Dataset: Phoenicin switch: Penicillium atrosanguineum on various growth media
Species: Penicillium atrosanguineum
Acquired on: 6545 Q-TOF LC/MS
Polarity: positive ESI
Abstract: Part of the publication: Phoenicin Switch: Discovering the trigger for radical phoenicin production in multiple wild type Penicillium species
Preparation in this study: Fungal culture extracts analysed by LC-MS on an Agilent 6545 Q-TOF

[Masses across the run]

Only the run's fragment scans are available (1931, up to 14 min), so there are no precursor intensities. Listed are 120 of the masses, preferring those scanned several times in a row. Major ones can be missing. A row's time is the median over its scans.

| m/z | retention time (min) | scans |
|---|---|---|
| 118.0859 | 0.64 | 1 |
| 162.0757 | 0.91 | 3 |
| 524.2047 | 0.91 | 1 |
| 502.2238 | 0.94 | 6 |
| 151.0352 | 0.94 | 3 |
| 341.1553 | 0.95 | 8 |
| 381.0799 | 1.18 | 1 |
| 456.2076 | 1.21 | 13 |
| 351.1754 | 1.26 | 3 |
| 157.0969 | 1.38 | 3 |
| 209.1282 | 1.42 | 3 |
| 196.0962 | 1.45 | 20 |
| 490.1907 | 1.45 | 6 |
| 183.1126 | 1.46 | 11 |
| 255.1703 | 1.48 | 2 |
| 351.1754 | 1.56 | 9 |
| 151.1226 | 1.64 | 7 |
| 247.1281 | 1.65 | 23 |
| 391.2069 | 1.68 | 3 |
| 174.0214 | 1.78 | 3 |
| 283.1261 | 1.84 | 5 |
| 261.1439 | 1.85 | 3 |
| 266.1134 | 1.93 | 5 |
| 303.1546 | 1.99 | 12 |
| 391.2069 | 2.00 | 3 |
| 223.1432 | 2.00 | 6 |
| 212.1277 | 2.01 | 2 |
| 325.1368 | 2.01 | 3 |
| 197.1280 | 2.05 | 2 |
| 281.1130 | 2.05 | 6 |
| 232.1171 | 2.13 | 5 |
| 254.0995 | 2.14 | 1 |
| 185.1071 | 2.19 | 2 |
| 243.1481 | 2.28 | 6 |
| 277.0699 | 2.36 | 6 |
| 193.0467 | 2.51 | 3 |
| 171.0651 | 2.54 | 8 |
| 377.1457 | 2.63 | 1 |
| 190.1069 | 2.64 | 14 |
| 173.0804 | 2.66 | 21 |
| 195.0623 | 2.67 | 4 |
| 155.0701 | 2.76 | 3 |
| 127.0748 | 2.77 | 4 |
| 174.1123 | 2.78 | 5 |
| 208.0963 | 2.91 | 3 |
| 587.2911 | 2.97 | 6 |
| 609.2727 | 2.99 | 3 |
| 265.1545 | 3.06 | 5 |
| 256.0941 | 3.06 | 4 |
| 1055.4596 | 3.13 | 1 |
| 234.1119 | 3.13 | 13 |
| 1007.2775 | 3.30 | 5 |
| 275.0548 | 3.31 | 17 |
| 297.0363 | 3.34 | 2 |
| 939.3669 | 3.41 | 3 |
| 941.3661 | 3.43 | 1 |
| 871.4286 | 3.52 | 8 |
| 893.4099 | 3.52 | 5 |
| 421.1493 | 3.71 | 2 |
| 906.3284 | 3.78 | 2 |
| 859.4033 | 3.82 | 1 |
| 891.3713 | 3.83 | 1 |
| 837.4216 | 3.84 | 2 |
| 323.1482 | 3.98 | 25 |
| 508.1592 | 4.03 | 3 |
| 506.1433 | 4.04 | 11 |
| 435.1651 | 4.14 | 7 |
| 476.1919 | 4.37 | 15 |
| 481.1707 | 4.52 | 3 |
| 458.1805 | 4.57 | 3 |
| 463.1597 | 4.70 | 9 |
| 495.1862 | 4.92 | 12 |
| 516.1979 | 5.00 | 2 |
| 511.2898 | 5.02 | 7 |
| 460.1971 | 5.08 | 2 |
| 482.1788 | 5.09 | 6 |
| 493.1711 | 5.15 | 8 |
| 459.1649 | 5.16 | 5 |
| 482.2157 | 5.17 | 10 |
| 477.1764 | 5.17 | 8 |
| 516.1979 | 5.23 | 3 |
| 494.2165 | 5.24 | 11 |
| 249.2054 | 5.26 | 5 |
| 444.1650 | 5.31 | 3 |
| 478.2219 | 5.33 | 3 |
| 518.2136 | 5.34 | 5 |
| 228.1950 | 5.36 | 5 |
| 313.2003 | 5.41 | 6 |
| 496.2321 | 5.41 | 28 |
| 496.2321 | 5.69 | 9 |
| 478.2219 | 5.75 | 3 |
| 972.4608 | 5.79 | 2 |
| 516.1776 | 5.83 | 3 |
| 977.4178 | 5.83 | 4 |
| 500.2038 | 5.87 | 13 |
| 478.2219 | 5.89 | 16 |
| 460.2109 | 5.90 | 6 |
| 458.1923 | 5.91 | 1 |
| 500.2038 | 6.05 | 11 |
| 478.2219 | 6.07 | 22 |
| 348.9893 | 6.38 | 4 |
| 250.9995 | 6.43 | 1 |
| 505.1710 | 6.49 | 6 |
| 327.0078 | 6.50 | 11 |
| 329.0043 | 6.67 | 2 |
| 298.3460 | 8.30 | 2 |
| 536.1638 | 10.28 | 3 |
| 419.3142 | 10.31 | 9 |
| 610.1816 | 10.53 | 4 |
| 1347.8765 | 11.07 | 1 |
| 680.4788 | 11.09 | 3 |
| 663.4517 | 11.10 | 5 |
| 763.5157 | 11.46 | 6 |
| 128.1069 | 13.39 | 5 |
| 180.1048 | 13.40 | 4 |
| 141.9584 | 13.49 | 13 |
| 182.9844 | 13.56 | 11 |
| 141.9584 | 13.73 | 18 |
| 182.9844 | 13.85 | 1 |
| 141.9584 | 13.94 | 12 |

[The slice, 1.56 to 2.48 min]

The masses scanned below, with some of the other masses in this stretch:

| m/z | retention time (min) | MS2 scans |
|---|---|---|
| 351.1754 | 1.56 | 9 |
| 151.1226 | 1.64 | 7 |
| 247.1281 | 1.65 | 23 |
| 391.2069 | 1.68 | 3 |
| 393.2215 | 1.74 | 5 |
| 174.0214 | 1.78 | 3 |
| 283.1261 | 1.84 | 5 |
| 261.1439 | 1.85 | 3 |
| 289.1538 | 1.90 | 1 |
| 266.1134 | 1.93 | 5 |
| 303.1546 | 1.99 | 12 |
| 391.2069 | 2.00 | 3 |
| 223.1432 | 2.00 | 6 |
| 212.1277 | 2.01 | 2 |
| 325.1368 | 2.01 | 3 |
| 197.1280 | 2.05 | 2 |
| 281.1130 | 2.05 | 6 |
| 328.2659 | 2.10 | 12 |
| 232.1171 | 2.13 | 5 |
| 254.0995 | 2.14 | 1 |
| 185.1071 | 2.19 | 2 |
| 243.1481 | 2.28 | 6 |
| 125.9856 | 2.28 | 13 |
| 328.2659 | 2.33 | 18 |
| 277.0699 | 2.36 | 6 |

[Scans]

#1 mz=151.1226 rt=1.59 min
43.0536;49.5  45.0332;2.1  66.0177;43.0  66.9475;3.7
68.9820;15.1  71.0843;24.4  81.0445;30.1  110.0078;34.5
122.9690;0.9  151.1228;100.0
Best ion formula, uncertain: C9H15N2+.
Peaks: m/z 151.1228 C9H15N2+ (precursor) | m/z 81.0445 C4H5N2+ loss of C5H10 | m/z 71.0843 C5H11+ loss of C4H4N2 | m/z 43.0536 C3H7+
Chance of each structure for C9H15N2 [M]+: 1-pentylpyrazin-1-ium, CCCCC[n+]1ccncc1 (0.19) | 1-pentylpyridazin-1-ium, CCCCC[n+]1ccccn1 (0.19) | 1-pentylpyrimidin-1-ium, CCCCC[n+]1cccnc1 (0.08) | 1-(3-methylbutyl)pyrazin-1-ium, CC(C)CC[n+]1ccncc1 (0.04) | none of these (0.50)

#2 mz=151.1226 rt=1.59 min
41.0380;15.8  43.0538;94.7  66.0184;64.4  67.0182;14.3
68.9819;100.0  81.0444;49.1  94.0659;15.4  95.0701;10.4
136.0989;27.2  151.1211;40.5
The ion is C9H15N2+.

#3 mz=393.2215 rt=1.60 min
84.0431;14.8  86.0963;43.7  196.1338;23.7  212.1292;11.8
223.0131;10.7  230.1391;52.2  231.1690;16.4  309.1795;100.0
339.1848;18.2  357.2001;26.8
C17H33N2O8+; most likely C17H32N2O8 as [M+H]+. No structure assigned. This scan alone may not settle the call.
Peaks: m/z 357.2001 C17H29N2O6+ loss of 2 H2O | m/z 309.1795 C16H25N2O4+ | m/z 231.1690 C11H23N2O3+ | m/z 230.1391 C11H20NO4+ | m/z 212.1292 C14H16N2+• | m/z 196.1338 C11H18NO2+ | m/z 86.0963 C5H12N+ | m/z 84.0431 C4H6NO+

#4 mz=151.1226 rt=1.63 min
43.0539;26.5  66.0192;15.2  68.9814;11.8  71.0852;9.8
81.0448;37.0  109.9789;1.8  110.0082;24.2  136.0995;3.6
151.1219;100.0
Best ion formula, uncertain: C9H15N2+.
Peaks: m/z 151.1219 C9H15N2+ (precursor) | m/z 81.0448 C4H5N2+ loss of C5H10 | m/z 71.0852 C5H11+ loss of C4H4N2 | m/z 43.0539 C3H7+
Chance of each structure for C9H15N2 [M]+: 1-pentylpyrazin-1-ium, CCCCC[n+]1ccncc1 (0.19) | 1-pentylpyridazin-1-ium, CCCCC[n+]1ccccn1 (0.19) | 1-pentylpyrimidin-1-ium, CCCCC[n+]1cccnc1 (0.08) | 1-(3-methylbutyl)pyrazin-1-ium, CC(C)CC[n+]1ccncc1 (0.04) | none of these (0.50)

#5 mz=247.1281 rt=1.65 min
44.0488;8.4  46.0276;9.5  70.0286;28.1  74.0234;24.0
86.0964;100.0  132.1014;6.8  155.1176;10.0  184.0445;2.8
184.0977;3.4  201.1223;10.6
[M+H]+ of C10H18N2O5; a weak lead is beta-Aspartylleucine, CC(C)CC(NC(=O)CC(N)C(=O)O)C(=O)O or something close to it.
Peaks: m/z 201.1223 C9H17N2O3+ loss of CH2O2 | m/z 155.1176 C8H15N2O+ loss of C2H4O4 | m/z 132.1014 C6H14NO2+ | m/z 86.0964 C5H12N+ | m/z 74.0234 C2H4NO2+ | m/z 70.0286 C3H4NO+ | m/z 46.0276 CH4NO+ | m/z 44.0488 C2H6N+

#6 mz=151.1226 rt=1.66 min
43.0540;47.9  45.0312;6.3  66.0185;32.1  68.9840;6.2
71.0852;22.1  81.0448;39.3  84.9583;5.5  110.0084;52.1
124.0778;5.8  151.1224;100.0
Best ion formula, uncertain: C9H15N2+.
Peaks: m/z 151.1224 C9H15N2+ (precursor) | m/z 81.0448 C4H5N2+ loss of C5H10 | m/z 71.0852 C5H11+ loss of C4H4N2 | m/z 43.0540 C3H7+
Chance of each structure for C9H15N2 [M]+: 1-pentylpyrazin-1-ium, CCCCC[n+]1ccncc1 (0.19) | 1-pentylpyridazin-1-ium, CCCCC[n+]1ccccn1 (0.19) | 1-pentylpyrimidin-1-ium, CCCCC[n+]1cccnc1 (0.08) | 1-(3-methylbutyl)pyrazin-1-ium, CC(C)CC[n+]1ccncc1 (0.04) | none of these (0.50)

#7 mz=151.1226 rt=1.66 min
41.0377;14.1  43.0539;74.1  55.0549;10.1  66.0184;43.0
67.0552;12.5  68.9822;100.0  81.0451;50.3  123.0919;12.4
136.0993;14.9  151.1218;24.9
The ion is C9H15N2+.
Peaks: m/z 151.1218 C9H15N2+ (precursor) | m/z 136.0993 C8H12N2+• | m/z 123.0919 C7H11N2+ loss of C2H4 | m/z 81.0451 C4H5N2+ loss of C5H10 | m/z 55.0549 C4H7+ loss of C5H8N2 | m/z 43.0539 C3H7+ | m/z 41.0377 C3H5+
Chance of each structure for C9H15N2 [M]+: 1-pentylpyrazin-1-ium, CCCCC[n+]1ccncc1 (0.28) | 1-pentylpyridazin-1-ium, CCCCC[n+]1ccccn1 (0.19) | 1-(3-methylbutyl)pyrazin-1-ium, CC(C)CC[n+]1ccncc1 (0.13) | 1-pentylpyrimidin-1-ium, CCCCC[n+]1cccnc1 (0.10) | none of these (0.30)

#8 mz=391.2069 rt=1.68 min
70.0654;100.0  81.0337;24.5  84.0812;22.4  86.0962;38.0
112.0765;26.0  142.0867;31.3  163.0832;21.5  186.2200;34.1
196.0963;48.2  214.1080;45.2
C17H31N2O8+; most likely C17H30N2O8 as [M+H]+. No structure assigned. This scan alone may not settle the call.
Peaks: m/z 214.1080 C10H16NO4+ | m/z 196.0963 C10H14NO3+ | m/z 186.2200 C12H28N+ | m/z 142.0867 C7H12NO2+ | m/z 86.0962 C5H12N+ | m/z 84.0812 C5H10N+ | m/z 81.0337 C5H5O+ | m/z 70.0654 C4H8N+
Chance of each structure for C17H30N2O8 [M+H]+: CC(C)CC(NC(=O)C1CCCN1CC(=O)C(O)C(O)C(O)CO)C(=O)O (in silico) (0.10) | none of these (0.90)

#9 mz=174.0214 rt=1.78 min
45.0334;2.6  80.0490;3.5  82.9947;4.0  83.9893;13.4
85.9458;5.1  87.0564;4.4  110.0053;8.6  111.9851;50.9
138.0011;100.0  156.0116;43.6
Likely 2-(1-hydroxyethyl)-1,3-thiazole-4-carboxylic acid, CC(O)c1nc(C(=O)O)cs1 (C6H7NO3S, [M+H]+).
Peaks: m/z 156.0116 C6H6NO2S+ loss of H2O | m/z 138.0011 C6H4NOS+ loss of 2 H2O | m/z 111.9851 C4H2NOS+ loss of C2H6O2 | m/z 110.0053 C5H4NS+ loss of CH2O2 + H2O | m/z 83.9893 C3H2NS+ loss of C3H6O3 | m/z 82.9947 C4H3S+ loss of C2H5NO3
Chance of each structure for C6H7NO3S [M+H]+: 2-(1-hydroxyethyl)-1,3-thiazole-4-carboxylic acid, CC(O)c1nc(C(=O)O)cs1 (0.77) | none of these (0.23)

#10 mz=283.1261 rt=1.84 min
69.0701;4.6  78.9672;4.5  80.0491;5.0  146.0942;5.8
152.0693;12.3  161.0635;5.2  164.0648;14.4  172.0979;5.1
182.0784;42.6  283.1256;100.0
Best ion formula, uncertain: C11H20N2NaO5+.
Peaks: m/z 283.1256 C11H20N2NaO5+ (precursor) | m/z 182.0784 C7H13NNaO3+ | m/z 152.0693 C8H10NO2+ | m/z 146.0942 C8H13NNa+ | m/z 80.0491 C5H6N+ | m/z 69.0701 C5H9+

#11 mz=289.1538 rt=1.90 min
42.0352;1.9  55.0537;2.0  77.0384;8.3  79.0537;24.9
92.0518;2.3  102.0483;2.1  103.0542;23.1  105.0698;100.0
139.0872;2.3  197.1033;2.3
C16H21N2O3+; most likely C16H20N2O3 as [M+H]+. No structure assigned.
Peaks: m/z 105.0698 C8H9+ | m/z 103.0542 C8H7+ | m/z 79.0537 C6H7+ | m/z 77.0384 C6H5+

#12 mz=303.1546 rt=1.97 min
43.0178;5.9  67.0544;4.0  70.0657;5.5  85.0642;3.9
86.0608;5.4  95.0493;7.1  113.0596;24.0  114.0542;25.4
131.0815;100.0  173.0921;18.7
[M+H]+ of C13H22N2O6; best candidate, uncertain: CC(=O)NC(CCCN(O)C(=O)C=C(C)CCO)C(=O)O.
Peaks: m/z 173.0921 C7H13N2O3+ | m/z 131.0815 C5H11N2O2+ | m/z 114.0542 C5H8NO2+ | m/z 113.0596 C6H9O2+ | m/z 95.0493 C6H7O+ | m/z 86.0608 C4H8NO+ | m/z 70.0657 C4H8N+ | m/z 43.0178 C2H3O+
Chance of each structure for C13H22N2O6 [M+H]+: CC(=O)NC(CCCN(O)C(=O)C=C(C)CCO)C(=O)O (0.68) | none of these (0.32)

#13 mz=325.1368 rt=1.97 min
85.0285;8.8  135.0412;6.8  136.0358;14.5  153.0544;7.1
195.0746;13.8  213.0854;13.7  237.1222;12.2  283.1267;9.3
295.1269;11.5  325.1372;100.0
Appears at about the same time as scan 12, and the two masses fit one molecule, C13H22N2O6, as [M+H]+ there and [M+Na]+ here. Likely CC(=O)NC(CCCN(O)C(=O)C=C(C)CCO)C(=O)O (C13H22N2O6, [M+Na]+). This scan alone may not settle the call.
Peaks: m/z 325.1372 C13H22N2NaO6+ (precursor) | m/z 295.1269 C12H20N2NaO5+ loss of CH2O | m/z 237.1222 C12H17N2O3+ | m/z 213.0854 C9H13N2O4+ | m/z 153.0544 C8H9O3+ | m/z 136.0358 C5H7NNaO2+ | m/z 135.0412 C6H8NaO2+ | m/z 85.0285 C4H5O2+
Chance of each structure for C13H22N2O6 [M+Na]+: CC(=O)NC(CCCN(O)C(=O)C=C(C)CCO)C(=O)O (0.71) | none of these (0.29)

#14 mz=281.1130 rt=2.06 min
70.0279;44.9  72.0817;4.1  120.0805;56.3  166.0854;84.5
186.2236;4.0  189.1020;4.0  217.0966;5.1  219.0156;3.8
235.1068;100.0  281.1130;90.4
[M+H]+ of C13H16N2O5; best candidate, uncertain: beta-aspartyl-phenylalanine, NC(CC(=O)NC(Cc1ccccc1)C(=O)O)C(=O)O.
Peaks: m/z 281.1130 C13H17N2O5+ (precursor) | m/z 235.1068 C12H15N2O3+ loss of CH2O2 | m/z 217.0966 C12H13N2O2+ loss of CH2O2 + H2O | m/z 189.1020 C11H13N2O+ loss of C2H4O4 | m/z 166.0854 C9H12NO2+ | m/z 120.0805 C8H10N+ | m/z 70.0279 C3H4NO+
Chance of each structure for C13H16N2O5 [M+H]+: beta-aspartyl-phenylalanine, NC(CC(=O)NC(Cc1ccccc1)C(=O)O)C(=O)O (0.59) | Asp-Phe, NC(CC(=O)O)C(=O)NC(Cc1ccccc1)C(=O)O (0.05) | none of these (0.36)

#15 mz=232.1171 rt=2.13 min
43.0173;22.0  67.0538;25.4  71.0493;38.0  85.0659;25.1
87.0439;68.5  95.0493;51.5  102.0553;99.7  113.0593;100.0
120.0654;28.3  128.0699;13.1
C10H18NO5+; most likely C10H17NO5 as [M+H]+. No structure assigned.
Peaks: m/z 128.0699 C6H10NO2+ | m/z 120.0654 C4H10NO3+ | m/z 113.0593 C6H9O2+ | m/z 102.0553 C4H8NO2+ | m/z 95.0493 C6H7O+ | m/z 87.0439 C4H7O2+ | m/z 71.0493 C4H7O+ | m/z 67.0538 C5H7+ | m/z 43.0173 C2H3O+
Chance of each structure for C10H17NO5 [M+H]+: CC(=CC(=O)N(O)CCCC(=O)O)CCO (in silico) (0.18) | none of these (0.82)

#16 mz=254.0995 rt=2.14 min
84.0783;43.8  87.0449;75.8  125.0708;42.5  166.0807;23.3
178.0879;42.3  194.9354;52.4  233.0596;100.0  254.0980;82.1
Comes out with scan 15, and together they fit one molecule, C10H17NO5, as [M+H]+ there and [M+Na]+ here. The ion is then C10H17NNaO5+.

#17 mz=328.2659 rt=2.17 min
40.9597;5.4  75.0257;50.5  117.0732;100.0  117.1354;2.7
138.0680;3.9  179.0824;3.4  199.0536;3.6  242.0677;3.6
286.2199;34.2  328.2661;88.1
Neutral losses: C3H6 to 286.2199. Tentative formulas, best first: C19H38NOS+ 0.24. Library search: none.

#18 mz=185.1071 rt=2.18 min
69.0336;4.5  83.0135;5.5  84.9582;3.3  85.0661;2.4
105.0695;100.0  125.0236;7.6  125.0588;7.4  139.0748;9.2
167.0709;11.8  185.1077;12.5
C12H13N2+; most likely C12H13N2 as [M]+. No structure assigned. This scan alone may not settle the call.
Peaks: m/z 185.1077 C12H13N2+ (precursor) | m/z 105.0695 C8H9+ loss of C4H4N2
Chance of each structure for C12H13N2 [M]+: 1-[(3-methylphenyl)methyl]pyrazin-1-ium, Cc1cccc(C[n+]2ccncc2)c1 (0.20) | 1-(2-phenylethyl)pyrazin-1-ium, c1ccc(CC[n+]2ccncc2)cc1 (0.12) | 1-[(2-methylphenyl)methyl]pyrazin-1-ium, Cc1ccccc1C[n+]1ccncc1 (0.08) | 1-[(4-methylphenyl)methyl]pyrazin-1-ium, Cc1ccc(C[n+]2ccncc2)cc1 (0.04) | none of these (0.56)

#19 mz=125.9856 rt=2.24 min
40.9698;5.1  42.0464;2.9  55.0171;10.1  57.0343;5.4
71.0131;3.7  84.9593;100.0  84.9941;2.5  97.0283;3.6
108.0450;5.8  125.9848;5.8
Reads as inorganic or metal-containing ion. This scan alone may not settle the call.

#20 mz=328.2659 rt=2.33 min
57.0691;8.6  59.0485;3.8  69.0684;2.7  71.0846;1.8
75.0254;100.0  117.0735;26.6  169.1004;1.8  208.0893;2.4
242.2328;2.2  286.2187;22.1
Neutral losses: C3H6 to 286.2187. Low-mass fragments fit 57.0691 C4H9+. Tentative formulas, best first: C19H38NOS+ 0.27. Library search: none.

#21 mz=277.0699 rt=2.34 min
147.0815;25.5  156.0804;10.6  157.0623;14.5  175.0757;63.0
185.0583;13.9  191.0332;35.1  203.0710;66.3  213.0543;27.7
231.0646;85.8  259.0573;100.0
C14H13O6+; most likely C14H12O6 as [M+H]+. No structure assigned.
Peaks: m/z 231.0646 C13H11O4+ loss of CH2O2 | m/z 213.0543 C13H9O3+ loss of CH2O2 + H2O | m/z 203.0710 C12H11O3+ loss of C2H2O3 | m/z 191.0332 C10H7O4+ loss of C4H6O2 | m/z 185.0583 C12H9O2+ loss of C2H4O4 | m/z 175.0757 C11H11O2+

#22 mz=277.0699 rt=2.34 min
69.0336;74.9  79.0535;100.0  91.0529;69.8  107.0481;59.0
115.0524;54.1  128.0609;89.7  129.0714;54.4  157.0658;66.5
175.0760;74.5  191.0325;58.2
C14H13O6+; most likely C14H12O6 as [M+H]+. No structure assigned.
Peaks: m/z 191.0325 C10H7O4+ loss of C4H6O2 | m/z 128.0609 C10H8+• | m/z 107.0481 C7H7O+ | m/z 91.0529 C7H7+ | m/z 79.0535 C6H7+ | m/z 69.0336 C4H5O+

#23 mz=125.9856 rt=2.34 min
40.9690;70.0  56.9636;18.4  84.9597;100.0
Reads as inorganic or metal-containing ion.

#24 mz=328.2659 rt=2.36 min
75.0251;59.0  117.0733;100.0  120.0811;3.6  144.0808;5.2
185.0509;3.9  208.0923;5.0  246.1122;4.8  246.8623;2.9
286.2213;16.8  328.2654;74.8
Tentative formulas, best first: C19H38NOS+ 0.23. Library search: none.

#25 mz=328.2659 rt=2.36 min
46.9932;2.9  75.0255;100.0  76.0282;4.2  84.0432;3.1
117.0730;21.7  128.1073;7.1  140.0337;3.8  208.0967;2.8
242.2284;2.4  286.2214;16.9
Low-mass fragments fit 128.1073 C7H14NO+. Tentative formulas, best first: C19H38NOS+ 0.22. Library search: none.

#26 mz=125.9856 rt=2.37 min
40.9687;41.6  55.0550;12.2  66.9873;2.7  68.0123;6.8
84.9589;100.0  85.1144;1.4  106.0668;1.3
Reads as inorganic or metal-containing ion. This scan alone may not settle the call.

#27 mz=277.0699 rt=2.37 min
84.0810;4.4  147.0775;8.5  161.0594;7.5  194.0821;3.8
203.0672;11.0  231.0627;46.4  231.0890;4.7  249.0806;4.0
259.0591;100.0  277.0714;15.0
Best ion formula, uncertain: C14H13O6+. This scan alone may not settle the call.
Peaks: m/z 277.0714 C14H13O6+ (precursor) | m/z 259.0591 C14H11O5+ loss of H2O | m/z 161.0594 C10H9O2+

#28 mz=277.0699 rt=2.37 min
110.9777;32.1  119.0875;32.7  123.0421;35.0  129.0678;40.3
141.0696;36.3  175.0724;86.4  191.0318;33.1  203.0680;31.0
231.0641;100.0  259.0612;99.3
Best ion formula, uncertain: C14H13O6+. This scan alone may not settle the call. Much of the strong signal is not assigned to this ion.

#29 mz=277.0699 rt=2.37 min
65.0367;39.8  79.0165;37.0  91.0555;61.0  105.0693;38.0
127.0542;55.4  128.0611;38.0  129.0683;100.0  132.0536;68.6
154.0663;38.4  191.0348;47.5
The ion is C14H13O6+. This scan alone may not settle the call.

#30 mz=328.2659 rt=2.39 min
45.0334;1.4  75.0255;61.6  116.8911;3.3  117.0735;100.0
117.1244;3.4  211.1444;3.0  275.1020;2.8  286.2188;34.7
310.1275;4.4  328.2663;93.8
Neutral losses: C3H6 to 286.2188. Tentative formulas, best first: C19H38NOS+ 0.26. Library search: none.

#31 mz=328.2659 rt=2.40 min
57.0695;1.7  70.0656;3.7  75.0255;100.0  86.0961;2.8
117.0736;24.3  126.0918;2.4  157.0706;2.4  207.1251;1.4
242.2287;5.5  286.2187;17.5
Neutral losses: C3H6 to 286.2187. Tentative formulas, best first: C19H38NOS+ 0.34. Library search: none.

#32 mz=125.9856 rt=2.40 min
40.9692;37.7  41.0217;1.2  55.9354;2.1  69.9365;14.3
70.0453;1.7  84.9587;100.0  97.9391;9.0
Reads as inorganic or metal-containing ion.

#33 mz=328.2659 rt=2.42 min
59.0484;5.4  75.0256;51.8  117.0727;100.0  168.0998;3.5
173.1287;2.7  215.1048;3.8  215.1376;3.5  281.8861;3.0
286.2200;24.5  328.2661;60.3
Neutral losses: C3H6 to 286.2200. Low-mass fragments fit 59.0484 C3H7O+. Tentative formulas, best first: C19H38NOS+ 0.32. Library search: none.

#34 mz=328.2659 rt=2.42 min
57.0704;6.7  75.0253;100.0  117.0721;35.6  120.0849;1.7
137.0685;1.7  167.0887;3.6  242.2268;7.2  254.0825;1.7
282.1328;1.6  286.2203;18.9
Neutral losses: C3H6 to 286.2203. Low-mass fragments fit 57.0704 C4H9+. Tentative formulas, best first: C19H38NOS+ 0.29. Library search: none.

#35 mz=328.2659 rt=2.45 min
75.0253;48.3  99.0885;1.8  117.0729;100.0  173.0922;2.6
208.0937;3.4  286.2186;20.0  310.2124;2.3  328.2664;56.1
Neutral losses: C3H6 to 286.2186. Tentative formulas, best first: C19H38NOS+ 0.30. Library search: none.

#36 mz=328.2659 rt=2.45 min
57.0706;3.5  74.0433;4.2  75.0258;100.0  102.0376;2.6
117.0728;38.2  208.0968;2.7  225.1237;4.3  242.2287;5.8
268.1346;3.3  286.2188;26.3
Neutral losses: C3H6 to 286.2188. Tentative formulas, best first: C19H38NOS+ 0.32. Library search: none.

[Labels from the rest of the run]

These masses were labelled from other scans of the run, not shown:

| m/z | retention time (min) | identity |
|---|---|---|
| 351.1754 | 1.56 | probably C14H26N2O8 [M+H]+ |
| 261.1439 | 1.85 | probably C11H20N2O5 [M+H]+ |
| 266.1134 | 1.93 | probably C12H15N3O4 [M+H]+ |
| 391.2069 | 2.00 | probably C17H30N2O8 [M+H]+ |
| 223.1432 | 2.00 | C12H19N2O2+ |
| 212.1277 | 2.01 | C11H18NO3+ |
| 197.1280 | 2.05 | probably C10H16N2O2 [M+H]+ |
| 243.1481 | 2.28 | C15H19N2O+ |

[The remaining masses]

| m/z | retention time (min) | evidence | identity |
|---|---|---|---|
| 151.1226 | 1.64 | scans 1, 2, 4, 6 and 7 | tentatively C9H15N2+ |
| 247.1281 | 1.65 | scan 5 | tentatively beta-Aspartylleucine or an isomer, C10H18N2O5 [M+H]+ |
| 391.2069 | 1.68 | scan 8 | probably C17H30N2O8 [M+H]+ |
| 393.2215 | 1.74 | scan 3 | probably C17H32N2O8 [M+H]+ |
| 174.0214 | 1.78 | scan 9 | likely 2-(1-hydroxyethyl)-1,3-thiazole-4-carboxylic acid, C6H7NO3S [M+H]+ |
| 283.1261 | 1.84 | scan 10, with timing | probably [M+Na]+ of the molecule that gives 261.1439 (C11H20N2O5) |
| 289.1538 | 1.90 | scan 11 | probably C16H20N2O3 [M+H]+ |
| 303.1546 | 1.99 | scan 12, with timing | probably [M+H]+ of the molecule that gives 325.1368 (likely CC(=O)NC(CCCN(O)C(=O)C=C(C)CCO)C(=O)O) |
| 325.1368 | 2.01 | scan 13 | likely CC(=O)NC(CCCN(O)C(=O)C=C(C)CCO)C(=O)O, C13H22N2O6 [M+Na]+ |
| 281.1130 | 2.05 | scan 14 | tentatively beta-aspartyl-phenylalanine, C13H16N2O5 [M+H]+ |
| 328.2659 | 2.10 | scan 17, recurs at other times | not assigned (perhaps background, or a peak's tail) |
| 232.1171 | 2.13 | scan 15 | probably C10H17NO5 [M+H]+ |
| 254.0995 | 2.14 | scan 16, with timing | probably [M+Na]+ of the molecule that gives 232.1171 (C10H17NO5) |
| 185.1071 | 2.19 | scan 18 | probably C12H13N2 [M]+ |
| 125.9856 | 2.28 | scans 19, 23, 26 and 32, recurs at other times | probably an inorganic or metal-containing ion (perhaps background, or a peak's tail) |
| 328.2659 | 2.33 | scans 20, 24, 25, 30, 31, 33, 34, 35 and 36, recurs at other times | not assigned (perhaps background, or a peak's tail) |
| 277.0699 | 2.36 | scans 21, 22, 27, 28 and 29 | probably C14H12O6 [M+H]+ |

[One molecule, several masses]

- At 1.85 min, 2 masses probably come from one molecule, C11H20N2O5: 261.1439 [M+H]+ and 283.1261 [M+Na]+.
- At 2.01 min, 2 masses probably come from one molecule, likely CC(=O)NC(CCCN(O)C(=O)C=C(C)CCO)C(=O)O (C13H22N2O6): 325.1368 [M+Na]+ and 303.1546 [M+H]+.
- At 2.13 min, 2 masses probably come from one molecule, C10H17NO5: 232.1171 [M+H]+ and 254.0995 [M+Na]+.